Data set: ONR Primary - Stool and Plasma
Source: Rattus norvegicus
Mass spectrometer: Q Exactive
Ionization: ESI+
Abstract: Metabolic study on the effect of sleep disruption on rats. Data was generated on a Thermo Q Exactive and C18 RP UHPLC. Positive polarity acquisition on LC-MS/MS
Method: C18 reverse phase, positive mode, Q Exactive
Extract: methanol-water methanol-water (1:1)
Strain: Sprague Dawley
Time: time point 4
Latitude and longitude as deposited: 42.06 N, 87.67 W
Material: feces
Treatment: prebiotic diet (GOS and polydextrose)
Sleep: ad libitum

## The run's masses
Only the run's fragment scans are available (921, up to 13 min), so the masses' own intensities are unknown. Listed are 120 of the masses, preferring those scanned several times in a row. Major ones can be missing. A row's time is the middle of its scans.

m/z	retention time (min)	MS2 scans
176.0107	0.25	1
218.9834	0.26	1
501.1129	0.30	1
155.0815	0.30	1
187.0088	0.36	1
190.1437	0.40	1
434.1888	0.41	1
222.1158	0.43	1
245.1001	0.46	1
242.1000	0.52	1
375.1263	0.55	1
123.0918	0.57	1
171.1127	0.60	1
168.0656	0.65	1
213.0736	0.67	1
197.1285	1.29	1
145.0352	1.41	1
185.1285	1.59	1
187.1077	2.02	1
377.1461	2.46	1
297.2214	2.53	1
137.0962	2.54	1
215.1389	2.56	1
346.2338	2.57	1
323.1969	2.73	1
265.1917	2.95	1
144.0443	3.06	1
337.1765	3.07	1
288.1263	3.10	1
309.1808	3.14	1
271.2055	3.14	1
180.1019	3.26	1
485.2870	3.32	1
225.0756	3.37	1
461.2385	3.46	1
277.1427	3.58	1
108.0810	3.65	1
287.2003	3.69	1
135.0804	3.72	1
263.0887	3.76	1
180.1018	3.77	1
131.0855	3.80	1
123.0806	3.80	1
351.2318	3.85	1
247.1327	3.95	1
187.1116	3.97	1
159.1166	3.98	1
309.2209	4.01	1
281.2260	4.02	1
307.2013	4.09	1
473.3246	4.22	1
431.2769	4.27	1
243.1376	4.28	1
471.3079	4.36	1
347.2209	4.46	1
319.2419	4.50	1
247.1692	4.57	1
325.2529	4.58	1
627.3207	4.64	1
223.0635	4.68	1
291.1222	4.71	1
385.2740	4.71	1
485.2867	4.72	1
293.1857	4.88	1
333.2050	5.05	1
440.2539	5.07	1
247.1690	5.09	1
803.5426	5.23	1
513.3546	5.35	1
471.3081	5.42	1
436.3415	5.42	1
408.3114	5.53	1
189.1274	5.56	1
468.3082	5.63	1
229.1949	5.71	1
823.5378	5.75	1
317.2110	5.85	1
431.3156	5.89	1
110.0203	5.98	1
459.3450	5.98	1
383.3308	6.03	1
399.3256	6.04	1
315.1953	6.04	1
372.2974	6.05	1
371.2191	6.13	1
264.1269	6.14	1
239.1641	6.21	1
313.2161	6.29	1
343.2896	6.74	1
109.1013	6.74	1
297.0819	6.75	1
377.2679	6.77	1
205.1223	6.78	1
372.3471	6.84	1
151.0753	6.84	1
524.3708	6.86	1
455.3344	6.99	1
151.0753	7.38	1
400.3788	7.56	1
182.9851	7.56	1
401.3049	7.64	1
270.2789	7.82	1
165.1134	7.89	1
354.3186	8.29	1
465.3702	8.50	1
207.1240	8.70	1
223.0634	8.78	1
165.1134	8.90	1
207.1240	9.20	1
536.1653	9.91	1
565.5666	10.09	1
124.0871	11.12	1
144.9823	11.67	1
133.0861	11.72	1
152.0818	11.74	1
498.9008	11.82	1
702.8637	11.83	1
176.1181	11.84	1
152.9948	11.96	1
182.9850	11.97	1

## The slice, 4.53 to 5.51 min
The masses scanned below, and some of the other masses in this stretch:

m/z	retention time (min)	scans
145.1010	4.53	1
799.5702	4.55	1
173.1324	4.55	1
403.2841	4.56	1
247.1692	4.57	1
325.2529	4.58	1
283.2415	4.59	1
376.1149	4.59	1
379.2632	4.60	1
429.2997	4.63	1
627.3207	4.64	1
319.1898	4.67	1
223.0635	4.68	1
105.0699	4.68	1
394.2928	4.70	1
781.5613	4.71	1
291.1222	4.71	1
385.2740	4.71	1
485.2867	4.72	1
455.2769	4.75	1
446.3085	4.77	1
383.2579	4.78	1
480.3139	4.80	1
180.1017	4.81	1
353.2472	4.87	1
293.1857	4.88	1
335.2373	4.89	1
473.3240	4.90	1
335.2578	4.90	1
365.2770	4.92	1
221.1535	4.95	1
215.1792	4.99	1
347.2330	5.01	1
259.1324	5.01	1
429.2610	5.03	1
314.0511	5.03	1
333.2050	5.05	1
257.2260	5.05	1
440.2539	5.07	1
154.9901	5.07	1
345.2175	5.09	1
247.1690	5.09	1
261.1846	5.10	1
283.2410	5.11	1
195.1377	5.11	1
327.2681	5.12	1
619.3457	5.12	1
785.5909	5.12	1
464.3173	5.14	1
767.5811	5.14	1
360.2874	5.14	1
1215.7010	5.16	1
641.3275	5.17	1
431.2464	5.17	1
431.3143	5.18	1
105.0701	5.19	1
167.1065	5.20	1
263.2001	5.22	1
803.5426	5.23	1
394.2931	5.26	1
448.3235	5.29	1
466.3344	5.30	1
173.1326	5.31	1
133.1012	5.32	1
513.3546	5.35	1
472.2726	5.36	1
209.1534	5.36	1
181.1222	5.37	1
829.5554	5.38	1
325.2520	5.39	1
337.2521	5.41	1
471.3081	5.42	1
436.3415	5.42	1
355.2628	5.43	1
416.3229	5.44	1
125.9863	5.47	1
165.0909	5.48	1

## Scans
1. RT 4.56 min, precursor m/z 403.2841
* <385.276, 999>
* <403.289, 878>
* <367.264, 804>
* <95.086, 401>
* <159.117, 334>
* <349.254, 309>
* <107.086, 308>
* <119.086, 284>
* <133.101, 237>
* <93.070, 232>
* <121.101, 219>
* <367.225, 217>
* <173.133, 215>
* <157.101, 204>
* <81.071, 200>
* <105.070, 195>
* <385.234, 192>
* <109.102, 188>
Mass differences fit 2 H2O to 367.264, 3 H2O to 349.254. By mass alone: 173.133 C13H17+, 159.117 C12H15+, 157.101 C12H13+, 133.101 C10H13+, 121.101 C9H13+, 119.086 C9H11+, 109.102 C8H13+, 107.086 C8H11+, 105.070 C8H9+, 95.086 C7H11+, 93.070 C7H9+.

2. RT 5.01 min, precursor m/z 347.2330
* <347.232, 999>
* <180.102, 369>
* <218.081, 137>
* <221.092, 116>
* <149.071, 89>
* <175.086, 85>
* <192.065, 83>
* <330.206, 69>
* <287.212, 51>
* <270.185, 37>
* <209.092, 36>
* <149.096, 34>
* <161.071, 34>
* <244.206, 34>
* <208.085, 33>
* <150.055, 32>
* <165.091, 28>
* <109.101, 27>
Ion C20H31N2O3+, likely [M+H]+ of C20H30N2O3; structure open.
Annotated peaks: m/z 347.232 C20H31N2O3+ precursor | m/z 330.206 C20H28NO3+ (loss of NH3) | m/z 287.212 C18H27N2O+ (loss of C2H4O2) | m/z 270.185 C18H24NO+ (loss of C2H7NO2) | m/z 244.206 C17H26N+ | m/z 221.092 C11H13N2O3+ | m/z 218.081 C12H12NO3+ | m/z 209.092 C10H13N2O3+ | m/z 192.065 C10H10NO3+ | m/z 180.102 C10H14NO2+ | m/z 175.086 C10H11N2O+ | m/z 165.091 C10H13O2+ | m/z 161.071 C9H9N2O+ | m/z 150.055 C8H8NO2+ | m/z 149.096 C10H13O+ | m/z 149.071 C8H9N2O+ | m/z 109.101 C8H13+

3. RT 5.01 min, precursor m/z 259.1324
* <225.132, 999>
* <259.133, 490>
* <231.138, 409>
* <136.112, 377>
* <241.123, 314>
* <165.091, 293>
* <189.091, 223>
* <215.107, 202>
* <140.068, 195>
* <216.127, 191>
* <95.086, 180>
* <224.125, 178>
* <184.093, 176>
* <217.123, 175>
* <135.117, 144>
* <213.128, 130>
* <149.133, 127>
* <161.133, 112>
Ion formula probably C16H19O3+.

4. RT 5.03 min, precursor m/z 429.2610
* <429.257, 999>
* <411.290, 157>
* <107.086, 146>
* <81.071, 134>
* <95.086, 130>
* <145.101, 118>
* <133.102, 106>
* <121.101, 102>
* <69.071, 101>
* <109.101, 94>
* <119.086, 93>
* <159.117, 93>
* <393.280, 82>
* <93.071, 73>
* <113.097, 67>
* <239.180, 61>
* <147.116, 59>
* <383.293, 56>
By mass alone: 159.117 C12H15+, 145.101 C11H13+, 133.102 C10H13+, 121.101 C9H13+, 119.086 C9H11+, 113.097 C7H13O+, 109.101 C8H13+, 107.086 C8H11+, 95.086 C7H11+, 93.071 C7H9+.

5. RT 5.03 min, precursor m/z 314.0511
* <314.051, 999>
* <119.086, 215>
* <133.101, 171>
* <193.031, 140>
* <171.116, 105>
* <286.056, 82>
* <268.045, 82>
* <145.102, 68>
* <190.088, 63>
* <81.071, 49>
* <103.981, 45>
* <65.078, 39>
Ion formula probably C13H16NO4S2+. A better scan would help confirm this.
Structure candidates for C13H15NO4S2 [M+H]+, most likely first: Rentiapril, O=C(O)C1CSC(c2ccccc2O)N1C(=O)CCS: 0.18 | something else: 0.82
Annotated peaks: m/z 314.051 C13H16NO4S2+ precursor | m/z 193.031 C10H9O2S+ | m/z 171.116 C13H15+ | m/z 145.102 C11H13+ | m/z 133.101 C10H13+ | m/z 119.086 C9H11+ | m/z 103.981 C2H2NO2S+ | m/z 81.071 C6H9+

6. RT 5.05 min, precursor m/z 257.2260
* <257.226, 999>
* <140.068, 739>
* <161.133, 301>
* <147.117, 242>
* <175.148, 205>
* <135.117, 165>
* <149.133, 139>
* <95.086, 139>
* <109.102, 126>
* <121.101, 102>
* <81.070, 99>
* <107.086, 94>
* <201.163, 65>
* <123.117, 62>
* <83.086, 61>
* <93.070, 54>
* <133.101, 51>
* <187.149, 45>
Ion formula C19H29+; adduct and structure open.
Structure candidates, most likely first: Androstenol, CC12C=CCC1C1CCC3CC(O)CCC3(C)C1CC2 as [M+H-H2O]+: 0.15 | Androstane-3,17-diol, CC12CCC3C(CCC4CC(O)CCC43C)C1CCC2O as [M+H-2H2O]+: 0.09 | CC12CCCCC1=CCC1C2CCC2(C)C(O)CCC12 as [M+H-H2O]+: 0.04 | CC12CCCC1C1=CC=C3CCCCC3(C)C1CC2 as [M+H]+: 0.04 | something else: 0.68
Annotated peaks: m/z 257.226 C19H29+ precursor | m/z 201.163 C15H21+ (loss of C4H8) | m/z 187.149 C14H19+ (loss of C5H10) | m/z 175.148 C13H19+ (loss of C6H10) | m/z 161.133 C12H17+ (loss of C7H12) | m/z 149.133 C11H17+ | m/z 147.117 C11H15+ | m/z 135.117 C10H15+ | m/z 133.101 C10H13+ | m/z 123.117 C9H15+ | m/z 121.101 C9H13+ | m/z 109.102 C8H13+ | m/z 107.086 C8H11+ | m/z 95.086 C7H11+ | m/z 93.070 C7H9+ | m/z 83.086 C6H11+ | m/z 81.070 C6H9+

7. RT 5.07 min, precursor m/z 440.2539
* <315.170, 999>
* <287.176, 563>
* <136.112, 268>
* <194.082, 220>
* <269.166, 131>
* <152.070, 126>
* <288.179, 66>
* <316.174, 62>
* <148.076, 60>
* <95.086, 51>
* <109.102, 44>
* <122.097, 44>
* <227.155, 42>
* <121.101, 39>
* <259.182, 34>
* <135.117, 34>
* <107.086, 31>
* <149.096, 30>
Ion formula probably C25H34N3O4+. This ion alone may not settle the call.
Annotated peaks: m/z 315.170 C18H23N2O3+ | m/z 287.176 C17H23N2O2+ | m/z 269.166 C17H21N2O+ | m/z 227.155 C15H19N2+ | m/z 194.082 C10H12NO3+ | m/z 152.070 C8H10NO2+ | m/z 148.076 C9H10NO+ | m/z 136.112 C9H14N+ | m/z 122.097 C8H12N+ | m/z 109.102 C8H13+ | m/z 95.086 C7H11+

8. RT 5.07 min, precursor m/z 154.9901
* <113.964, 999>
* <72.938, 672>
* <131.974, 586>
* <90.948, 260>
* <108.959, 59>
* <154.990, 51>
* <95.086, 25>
Reads as inorganic or metal-containing ion.

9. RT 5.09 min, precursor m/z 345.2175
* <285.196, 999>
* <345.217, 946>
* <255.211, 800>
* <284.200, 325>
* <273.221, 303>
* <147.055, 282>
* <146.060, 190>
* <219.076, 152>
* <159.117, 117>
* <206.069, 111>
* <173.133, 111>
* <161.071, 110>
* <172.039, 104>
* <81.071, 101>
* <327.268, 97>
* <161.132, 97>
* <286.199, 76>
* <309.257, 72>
Ion C20H29N2O3+, likely [M+H]+ of C20H28N2O3; structure open. A better scan would help confirm this.
Annotated peaks: m/z 345.217 C20H29N2O3+ precursor | m/z 285.196 C18H25N2O+ (loss of C2H4O2) | m/z 255.211 C19H27+ (loss of CH2N2O3) | m/z 219.076 C11H11N2O3+ | m/z 206.069 C10H10N2O3+• | m/z 173.133 C13H17+ | m/z 172.039 C10H6NO2+ | m/z 161.132 C12H17+ | m/z 161.071 C9H9N2O+ | m/z 159.117 C12H15+ | m/z 147.055 C8H7N2O+ | m/z 146.060 C9H8NO+ | m/z 81.071 C6H9+

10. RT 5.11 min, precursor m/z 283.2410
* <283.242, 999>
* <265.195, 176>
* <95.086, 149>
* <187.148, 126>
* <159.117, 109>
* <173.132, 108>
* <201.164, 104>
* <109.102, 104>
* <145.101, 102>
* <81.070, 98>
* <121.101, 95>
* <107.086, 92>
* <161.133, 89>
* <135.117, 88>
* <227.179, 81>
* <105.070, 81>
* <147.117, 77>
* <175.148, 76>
Ion formula C21H31+; adduct and structure open.
Structure candidates for C21H34O2 [M+H-2H2O]+, most likely first: C=CC1CCC2C3C(O)CC4CC(O)CCC4(C)C3CCC12C: 0.13 | C=CC1CCC2C3CCC4CC(O)CCC4(C)C3CC(O)C12C: 0.09 | something else: 0.78
Annotated peaks: m/z 283.242 C21H31+ precursor | m/z 227.179 C17H23+ (loss of C4H8) | m/z 201.164 C15H21+ (loss of C6H10) | m/z 187.148 C14H19+ (loss of C7H12) | m/z 175.148 C13H19+ | m/z 173.132 C13H17+ | m/z 161.133 C12H17+ | m/z 159.117 C12H15+ | m/z 147.117 C11H15+ | m/z 145.101 C11H13+ | m/z 135.117 C10H15+ | m/z 121.101 C9H13+ | m/z 109.102 C8H13+ | m/z 107.086 C8H11+ | m/z 105.070 C8H9+ | m/z 95.086 C7H11+ | m/z 81.070 C6H9+

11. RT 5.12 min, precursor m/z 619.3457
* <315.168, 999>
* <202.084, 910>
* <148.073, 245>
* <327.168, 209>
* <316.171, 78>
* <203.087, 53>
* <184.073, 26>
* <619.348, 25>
Likely Stercobilinogen, CCC1C(=O)NC(Cc2[nH]c(Cc3[nH]c(CC4NC(=O)C(C)C4CC)c(C)c3CCC(=O)O)c(CCC(=O)O)c2C)C1C (C33H48N4O6, [M+Na]+).
Structure candidates for C33H48N4O6 [M+Na]+, most likely first: Stercobilinogen, CCC1C(=O)NC(Cc2[nH]c(Cc3[nH]c(CC4NC(=O)C(C)C4CC)c(C)c3CCC(=O)O)c(CCC(=O)O)c2C)C1C: 0.77 | something else: 0.23
Annotated peaks: m/z 619.348 C33H48N4NaO6+ precursor | m/z 202.084 C10H13NNaO2+ | m/z 148.073 C7H11NNaO+

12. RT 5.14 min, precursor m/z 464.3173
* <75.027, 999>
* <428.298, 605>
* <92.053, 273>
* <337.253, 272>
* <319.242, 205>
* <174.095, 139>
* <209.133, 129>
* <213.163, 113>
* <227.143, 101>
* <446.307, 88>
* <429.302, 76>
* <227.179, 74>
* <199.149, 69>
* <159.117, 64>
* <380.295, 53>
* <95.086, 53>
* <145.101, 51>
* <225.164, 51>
Tentatively CSCCNC(=O)CCC(C)C1CCC2C3C(O)CC4CC(O)CCC4(C)C3CC(O)C12C (C27H47NO4S, [M+H-H2O]+). Class: Steroids and steroid derivatives.
Structure candidates for C27H47NO4S [M+H-H2O]+, most likely first: CSCCNC(=O)CCC(C)C1CCC2C3C(O)CC4CC(O)CCC4(C)C3CC(O)C12C: 0.57 | CSCCNC(=O)CCC(C)C1CCC2C3C(O)C(O)C4CC(O)CCC4(C)C3CCC12C: 0.09 | something else: 0.34
Annotated peaks: m/z 428.298 C27H42NOS+ (loss of 2 H2O) | m/z 380.295 C26H38NO+ | m/z 337.253 C24H33O+ | m/z 319.242 C24H31+ | m/z 227.143 C16H19O+ | m/z 225.164 C17H21+ | m/z 213.163 C16H21+ | m/z 209.133 C16H17+ | m/z 199.149 C15H19+ | m/z 174.095 C8H16NOS+ | m/z 159.117 C12H15+ | m/z 145.101 C11H13+ | m/z 95.086 C7H11+ | m/z 92.053 C3H10NS+ | m/z 75.027 C3H7S+

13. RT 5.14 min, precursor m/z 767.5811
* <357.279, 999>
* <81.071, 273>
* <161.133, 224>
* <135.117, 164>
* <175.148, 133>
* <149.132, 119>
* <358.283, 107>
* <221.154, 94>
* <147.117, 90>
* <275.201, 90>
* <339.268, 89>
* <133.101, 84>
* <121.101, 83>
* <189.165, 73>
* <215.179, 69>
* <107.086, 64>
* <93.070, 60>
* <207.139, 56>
[M+H]+ of C48H78O7; a weak lead is CC(CCC(=O)OC1CCC2(C)C(CCC3C2CC(O)C2(C)C(C(C)CCC(=O)O)CCC32)C1)C1CCC2C3CCC4CC(O)CCC4(C)C3CC(O)C12C or something close to it.
Annotated peaks: m/z 357.279 C24H37O2+ | m/z 339.268 C24H35O+ | m/z 275.201 C18H27O2+ | m/z 221.154 C14H21O2+ | m/z 215.179 C16H23+ | m/z 207.139 C13H19O2+ | m/z 189.165 C14H21+ | m/z 175.148 C13H19+ | m/z 161.133 C12H17+ | m/z 149.132 C11H17+ | m/z 147.117 C11H15+ | m/z 135.117 C10H15+ | m/z 133.101 C10H13+ | m/z 121.101 C9H13+ | m/z 107.086 C8H11+ | m/z 93.070 C7H9+ | m/z 81.071 C6H9+

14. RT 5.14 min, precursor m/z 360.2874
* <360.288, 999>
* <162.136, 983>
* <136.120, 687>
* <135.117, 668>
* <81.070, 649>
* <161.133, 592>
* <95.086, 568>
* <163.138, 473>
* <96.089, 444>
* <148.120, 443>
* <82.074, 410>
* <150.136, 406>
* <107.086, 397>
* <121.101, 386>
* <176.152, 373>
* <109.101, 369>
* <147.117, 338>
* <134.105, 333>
By mass alone: 147.117 C11H15+, 135.117 C10H15+, 121.101 C9H13+, 109.101 C8H13+, 107.086 C8H11+, 95.086 C7H11+, 81.070 C6H9+.

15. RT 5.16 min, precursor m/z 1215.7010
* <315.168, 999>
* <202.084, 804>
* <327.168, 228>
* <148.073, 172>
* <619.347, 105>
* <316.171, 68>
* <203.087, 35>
Appears at about the same time as scan 11, and the two masses fit one molecule, C33H48N4O6, as [M+Na]+ there and [2M+Na]+ here. So this ion is probably C66H96N8NaO12+.
Annotated peaks: m/z 148.073 C7H11NNaO+

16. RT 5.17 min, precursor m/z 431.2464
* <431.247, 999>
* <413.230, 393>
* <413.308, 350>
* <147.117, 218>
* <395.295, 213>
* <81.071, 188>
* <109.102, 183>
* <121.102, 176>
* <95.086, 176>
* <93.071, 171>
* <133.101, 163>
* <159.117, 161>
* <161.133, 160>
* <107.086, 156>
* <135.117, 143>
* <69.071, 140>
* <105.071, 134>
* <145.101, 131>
By mass alone: 161.133 C12H17+, 159.117 C12H15+, 147.117 C11H15+, 145.101 C11H13+, 135.117 C10H15+, 133.101 C10H13+, 121.102 C9H13+, 109.102 C8H13+, 107.086 C8H11+, 105.071 C8H9+, 95.086 C7H11+.

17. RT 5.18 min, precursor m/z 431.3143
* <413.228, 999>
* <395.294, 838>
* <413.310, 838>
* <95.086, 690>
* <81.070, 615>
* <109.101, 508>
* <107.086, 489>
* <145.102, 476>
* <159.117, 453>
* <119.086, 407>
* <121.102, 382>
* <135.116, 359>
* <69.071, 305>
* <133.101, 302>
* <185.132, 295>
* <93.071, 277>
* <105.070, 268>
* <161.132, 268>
Ion formula C27H43O4+; adduct and structure open. A better scan would help confirm this.
Annotated peaks: m/z 395.294 C27H39O2+ (loss of 2 H2O) | m/z 185.132 C14H17+ | m/z 161.132 C12H17+ | m/z 159.117 C12H15+ | m/z 145.102 C11H13+ | m/z 135.116 C10H15+ | m/z 133.101 C10H13+ | m/z 121.102 C9H13+ | m/z 119.086 C9H11+ | m/z 109.101 C8H13+ | m/z 107.086 C8H11+ | m/z 105.070 C8H9+ | m/z 95.086 C7H11+ | m/z 93.071 C7H9+ | m/z 81.070 C6H9+ | m/z 69.071 C5H9+

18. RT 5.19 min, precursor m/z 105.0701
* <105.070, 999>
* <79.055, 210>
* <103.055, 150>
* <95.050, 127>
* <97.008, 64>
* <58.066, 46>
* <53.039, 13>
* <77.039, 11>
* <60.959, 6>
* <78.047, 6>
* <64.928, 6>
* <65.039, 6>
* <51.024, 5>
Ion formula C8H9+; adduct and structure open.

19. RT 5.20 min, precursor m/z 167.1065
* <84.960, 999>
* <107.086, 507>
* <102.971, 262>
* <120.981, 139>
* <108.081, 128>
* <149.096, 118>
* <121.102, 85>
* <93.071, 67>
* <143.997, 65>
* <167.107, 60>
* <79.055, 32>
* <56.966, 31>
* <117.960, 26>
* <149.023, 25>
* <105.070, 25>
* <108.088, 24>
Ion formula C10H15O2+; adduct and structure open. Some main peaks are unassigned, so the spectrum may be mixed.

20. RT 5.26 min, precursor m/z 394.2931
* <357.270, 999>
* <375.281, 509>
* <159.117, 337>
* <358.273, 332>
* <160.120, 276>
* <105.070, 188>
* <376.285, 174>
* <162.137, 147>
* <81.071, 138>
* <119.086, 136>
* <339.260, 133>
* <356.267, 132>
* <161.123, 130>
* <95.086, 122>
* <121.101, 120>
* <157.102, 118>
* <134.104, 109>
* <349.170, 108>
By mass alone: 159.117 C12H15+, 157.102 C12H13+, 121.101 C9H13+, 119.086 C9H11+, 105.070 C8H9+, 95.086 C7H11+, 81.071 C6H9+.

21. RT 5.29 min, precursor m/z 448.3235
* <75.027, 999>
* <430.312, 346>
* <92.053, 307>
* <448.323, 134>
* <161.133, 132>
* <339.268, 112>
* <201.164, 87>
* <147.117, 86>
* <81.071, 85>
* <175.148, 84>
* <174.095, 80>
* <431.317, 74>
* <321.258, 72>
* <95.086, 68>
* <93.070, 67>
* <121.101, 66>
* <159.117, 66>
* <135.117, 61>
Ion formula probably C27H46NO2S+.
Annotated peaks: m/z 448.323 C27H46NO2S+ precursor | m/z 339.268 C24H35O+ | m/z 321.258 C24H33+ | m/z 201.164 C15H21+ | m/z 175.148 C13H19+ | m/z 174.095 C8H16NOS+ | m/z 161.133 C12H17+ | m/z 159.117 C12H15+ | m/z 147.117 C11H15+ | m/z 135.117 C10H15+ | m/z 121.101 C9H13+ | m/z 95.086 C7H11+ | m/z 93.070 C7H9+ | m/z 92.053 C3H10NS+ | m/z 81.071 C6H9+ | m/z 75.027 C3H7S+

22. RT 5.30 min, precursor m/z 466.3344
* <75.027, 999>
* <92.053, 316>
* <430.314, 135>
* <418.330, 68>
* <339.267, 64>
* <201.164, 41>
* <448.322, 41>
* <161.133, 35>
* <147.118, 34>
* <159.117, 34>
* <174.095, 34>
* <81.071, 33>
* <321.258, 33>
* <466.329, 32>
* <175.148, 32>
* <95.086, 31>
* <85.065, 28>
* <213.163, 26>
[M+H]+ of C27H47NO3S; a weak lead is CSCCNC(=O)CCC(C)C1CCC2C3CCC4CC(O)CCC4(C)C3CC(O)C12C or something close to it.
Structure candidates for C27H47NO3S [M+H]+, most likely first: CSCCNC(=O)CCC(C)C1CCC2C3CCC4CC(O)CCC4(C)C3CC(O)C12C: 0.31 | CSCCNC(=O)CCC(C)C1CCC2C3C(O)CC4CC(O)CCC4(C)C3CCC12C: 0.19 | something else: 0.50
Annotated peaks: m/z 430.314 C27H44NOS+ (loss of 2 H2O) | m/z 201.164 C15H21+ | m/z 92.053 C3H10NS+ | m/z 75.027 C3H7S+

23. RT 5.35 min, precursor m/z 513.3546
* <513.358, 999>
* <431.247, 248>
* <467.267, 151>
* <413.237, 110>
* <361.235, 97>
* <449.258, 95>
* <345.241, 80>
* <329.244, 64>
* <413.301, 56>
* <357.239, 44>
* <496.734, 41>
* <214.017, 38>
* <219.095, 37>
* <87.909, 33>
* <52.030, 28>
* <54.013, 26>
Ion formula C30H50NaO5+; adduct and structure open. A better scan would help confirm this.

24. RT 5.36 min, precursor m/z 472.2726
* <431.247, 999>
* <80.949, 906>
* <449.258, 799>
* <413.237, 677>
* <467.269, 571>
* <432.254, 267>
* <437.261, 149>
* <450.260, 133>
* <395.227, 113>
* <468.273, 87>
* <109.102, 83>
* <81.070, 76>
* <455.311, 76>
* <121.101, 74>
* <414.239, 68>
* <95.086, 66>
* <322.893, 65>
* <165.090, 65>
By mass alone: 121.101 C9H13+, 109.102 C8H13+, 95.086 C7H11+, 81.070 C6H9+.

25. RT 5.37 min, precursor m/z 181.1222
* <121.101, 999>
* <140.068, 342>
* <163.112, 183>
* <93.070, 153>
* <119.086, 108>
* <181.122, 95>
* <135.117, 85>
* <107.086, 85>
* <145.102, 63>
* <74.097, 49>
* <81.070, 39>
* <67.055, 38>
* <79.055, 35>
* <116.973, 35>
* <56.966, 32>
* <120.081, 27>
Ion C11H17O2+, likely [M+H]+ of C11H16O2; structure open.
Annotated peaks: m/z 181.122 C11H17O2+ precursor | m/z 163.112 C11H15O+ (loss of H2O) | m/z 145.102 C11H13+ (loss of 2 H2O) | m/z 135.117 C10H15+ (loss of CH2O2) | m/z 121.101 C9H13+ (loss of C2H4O2) | m/z 119.086 C9H11+ (loss of C2H6O2) | m/z 107.086 C8H11+ (loss of C3H6O2) | m/z 93.070 C7H9+ (loss of C4H8O2)

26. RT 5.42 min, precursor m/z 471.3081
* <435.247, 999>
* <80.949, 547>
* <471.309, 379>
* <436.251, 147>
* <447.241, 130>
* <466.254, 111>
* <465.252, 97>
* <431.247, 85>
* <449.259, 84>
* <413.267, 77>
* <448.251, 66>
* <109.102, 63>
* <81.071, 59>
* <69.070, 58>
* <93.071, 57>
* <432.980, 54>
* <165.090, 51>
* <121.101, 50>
By mass alone: 121.101 C9H13+, 109.102 C8H13+, 69.070 C5H9+.

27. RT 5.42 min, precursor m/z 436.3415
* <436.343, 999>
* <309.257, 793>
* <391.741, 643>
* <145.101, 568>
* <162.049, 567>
Ion formula probably C26H46NO4+.

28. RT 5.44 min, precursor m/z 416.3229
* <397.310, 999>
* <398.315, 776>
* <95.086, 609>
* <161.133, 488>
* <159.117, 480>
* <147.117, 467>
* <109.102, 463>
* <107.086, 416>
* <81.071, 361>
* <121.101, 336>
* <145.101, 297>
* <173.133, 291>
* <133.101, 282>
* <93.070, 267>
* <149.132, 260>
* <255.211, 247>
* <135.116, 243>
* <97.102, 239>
Ion formula C27H43O3+; adduct and structure open. Class: Steroids and steroid derivatives. The selected precursor is its M+1 isotope peak.

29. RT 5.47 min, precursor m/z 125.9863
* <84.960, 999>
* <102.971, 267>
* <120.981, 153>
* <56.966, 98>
Probably not a sample metabolite as such: calcium adduct ion, CaC3H4NO2+.

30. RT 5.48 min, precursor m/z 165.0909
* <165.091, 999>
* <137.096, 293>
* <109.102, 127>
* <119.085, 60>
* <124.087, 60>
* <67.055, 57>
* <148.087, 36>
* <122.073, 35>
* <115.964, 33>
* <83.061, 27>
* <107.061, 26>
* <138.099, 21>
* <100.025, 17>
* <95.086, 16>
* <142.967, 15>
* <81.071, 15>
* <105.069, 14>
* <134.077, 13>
Tentatively Duroquinone, CC1=C(C)C(=O)C(C)=C(C)C1=O (C10H12O2, [M+H]+). A better scan would help confirm this.
Structure candidates for C10H12O2 [M+H]+, most likely first: Duroquinone, CC1=C(C)C(=O)C(C)=C(C)C1=O: 0.57 | something else: 0.43
Annotated peaks: m/z 165.091 C10H13O2+ precursor | m/z 137.096 C9H13O+ (loss of CO) | m/z 122.073 C8H10O+• | m/z 119.085 C9H11+ (loss of CH2O2) | m/z 109.102 C8H13+ (loss of C2O2) | m/z 105.069 C8H9+ (loss of C2H4O2) | m/z 95.086 C7H11+ (loss of C3H2O2) | m/z 81.071 C6H9+ (loss of C4H4O2) | m/z 67.055 C5H7+ (loss of C5H6O2)

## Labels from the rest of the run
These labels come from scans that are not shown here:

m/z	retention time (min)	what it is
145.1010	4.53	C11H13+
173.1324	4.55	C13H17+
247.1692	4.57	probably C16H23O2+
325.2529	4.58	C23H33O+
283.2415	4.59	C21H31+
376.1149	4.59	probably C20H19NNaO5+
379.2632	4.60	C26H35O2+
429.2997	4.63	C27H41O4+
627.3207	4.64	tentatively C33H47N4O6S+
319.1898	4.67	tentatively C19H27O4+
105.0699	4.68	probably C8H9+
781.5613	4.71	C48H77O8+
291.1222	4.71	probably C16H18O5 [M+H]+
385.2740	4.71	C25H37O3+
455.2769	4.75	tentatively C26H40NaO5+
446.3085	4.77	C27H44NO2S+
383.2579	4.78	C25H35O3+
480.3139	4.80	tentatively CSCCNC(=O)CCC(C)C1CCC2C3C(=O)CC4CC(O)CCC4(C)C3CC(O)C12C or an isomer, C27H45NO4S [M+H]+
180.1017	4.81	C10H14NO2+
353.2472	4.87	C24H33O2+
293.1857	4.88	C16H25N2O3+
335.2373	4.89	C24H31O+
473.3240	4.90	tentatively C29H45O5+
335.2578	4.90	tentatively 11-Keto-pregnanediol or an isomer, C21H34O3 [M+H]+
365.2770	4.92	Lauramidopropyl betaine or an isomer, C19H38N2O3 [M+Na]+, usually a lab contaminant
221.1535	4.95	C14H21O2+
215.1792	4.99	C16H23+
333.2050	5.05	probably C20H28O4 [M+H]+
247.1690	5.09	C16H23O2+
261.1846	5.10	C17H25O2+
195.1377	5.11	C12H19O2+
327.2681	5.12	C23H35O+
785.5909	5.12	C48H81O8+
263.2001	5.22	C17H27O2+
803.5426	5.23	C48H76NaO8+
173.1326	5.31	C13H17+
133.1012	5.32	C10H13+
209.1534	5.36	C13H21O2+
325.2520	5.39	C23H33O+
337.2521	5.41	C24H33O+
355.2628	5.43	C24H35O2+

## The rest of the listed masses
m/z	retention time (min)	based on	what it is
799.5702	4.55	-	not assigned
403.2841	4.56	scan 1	not assigned
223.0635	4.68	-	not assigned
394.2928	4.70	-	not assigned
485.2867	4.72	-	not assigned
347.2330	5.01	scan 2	probably C20H30N2O3 [M+H]+
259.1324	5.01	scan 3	tentatively C16H19O3+
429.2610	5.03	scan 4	not assigned
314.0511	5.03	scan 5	tentatively C13H16NO4S2+
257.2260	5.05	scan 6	C19H29+
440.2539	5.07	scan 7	tentatively C25H34N3O4+
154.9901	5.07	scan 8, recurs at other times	probably an inorganic or metal-containing ion (perhaps background, or a peak's tail)
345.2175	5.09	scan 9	probably C20H28N2O3 [M+H]+
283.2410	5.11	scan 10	C21H31+
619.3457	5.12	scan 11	likely Stercobilinogen, C33H48N4O6 [M+Na]+
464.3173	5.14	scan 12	tentatively CSCCNC(=O)CCC(C)C1CCC2C3C(O)CC4CC(O)CCC4(C)C3CC(O)C12C, C27H47NO4S [M+H-H2O]+
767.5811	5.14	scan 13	tentatively CC(CCC(=O)OC1CCC2(C)C(CCC3C2CC(O)C2(C)C(C(C)CCC(=O)O)CCC32)C1)C1CCC2C3CCC4CC(O)CCC4(C)C3CC(O)C12C or an isomer, C48H78O7 [M+H]+
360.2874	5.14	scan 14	not assigned
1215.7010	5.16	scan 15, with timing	probably [2M+Na]+ of the molecule that gives 619.3457 (likely Stercobilinogen)
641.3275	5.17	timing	probably [M+2Na-H]+ of the molecule that gives 619.3457 (likely Stercobilinogen)
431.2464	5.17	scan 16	not assigned
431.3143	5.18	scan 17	probably C27H43O4+
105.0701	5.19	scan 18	probably C8H9+
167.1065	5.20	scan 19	probably C10H15O2+ (the spectrum may be mixed)
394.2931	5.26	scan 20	not assigned
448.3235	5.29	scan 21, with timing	probably [M+H-H2O]+ of the molecule that gives 466.3344 (C27H47NO3S)
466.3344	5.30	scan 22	tentatively CSCCNC(=O)CCC(C)C1CCC2C3CCC4CC(O)CCC4(C)C3CC(O)C12C or an isomer, C27H47NO3S [M+H]+
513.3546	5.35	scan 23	probably C30H50NaO5+
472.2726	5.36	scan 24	not assigned
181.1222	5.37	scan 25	probably C11H16O2 [M+H]+
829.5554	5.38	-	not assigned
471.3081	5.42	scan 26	not assigned
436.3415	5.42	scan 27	tentatively C26H46NO4+
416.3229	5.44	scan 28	perhaps an isotope peak of C27H43O3+
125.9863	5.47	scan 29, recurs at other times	probably a calcium adduct ion (perhaps background, or a peak's tail)
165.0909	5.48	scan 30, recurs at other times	tentatively Duroquinone, C10H12O2 [M+H]+ (perhaps background, or a peak's tail)

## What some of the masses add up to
- At 5.12 min, 3 masses probably come from one molecule, likely Stercobilinogen (C33H48N4O6): 619.3457 [M+Na]+, 641.3275 [M+2Na-H]+ and 1215.7010 [2M+Na]+.
- At 5.30 min, 2 masses probably come from one molecule, tentatively CSCCNC(=O)CCC(C)C1CCC2C3CCC4CC(O)CCC4(C)C3CC(O)C12C or an isomer (C27H47NO3S): 466.3344 [M+H]+ and 448.3235 [M+H-H2O]+.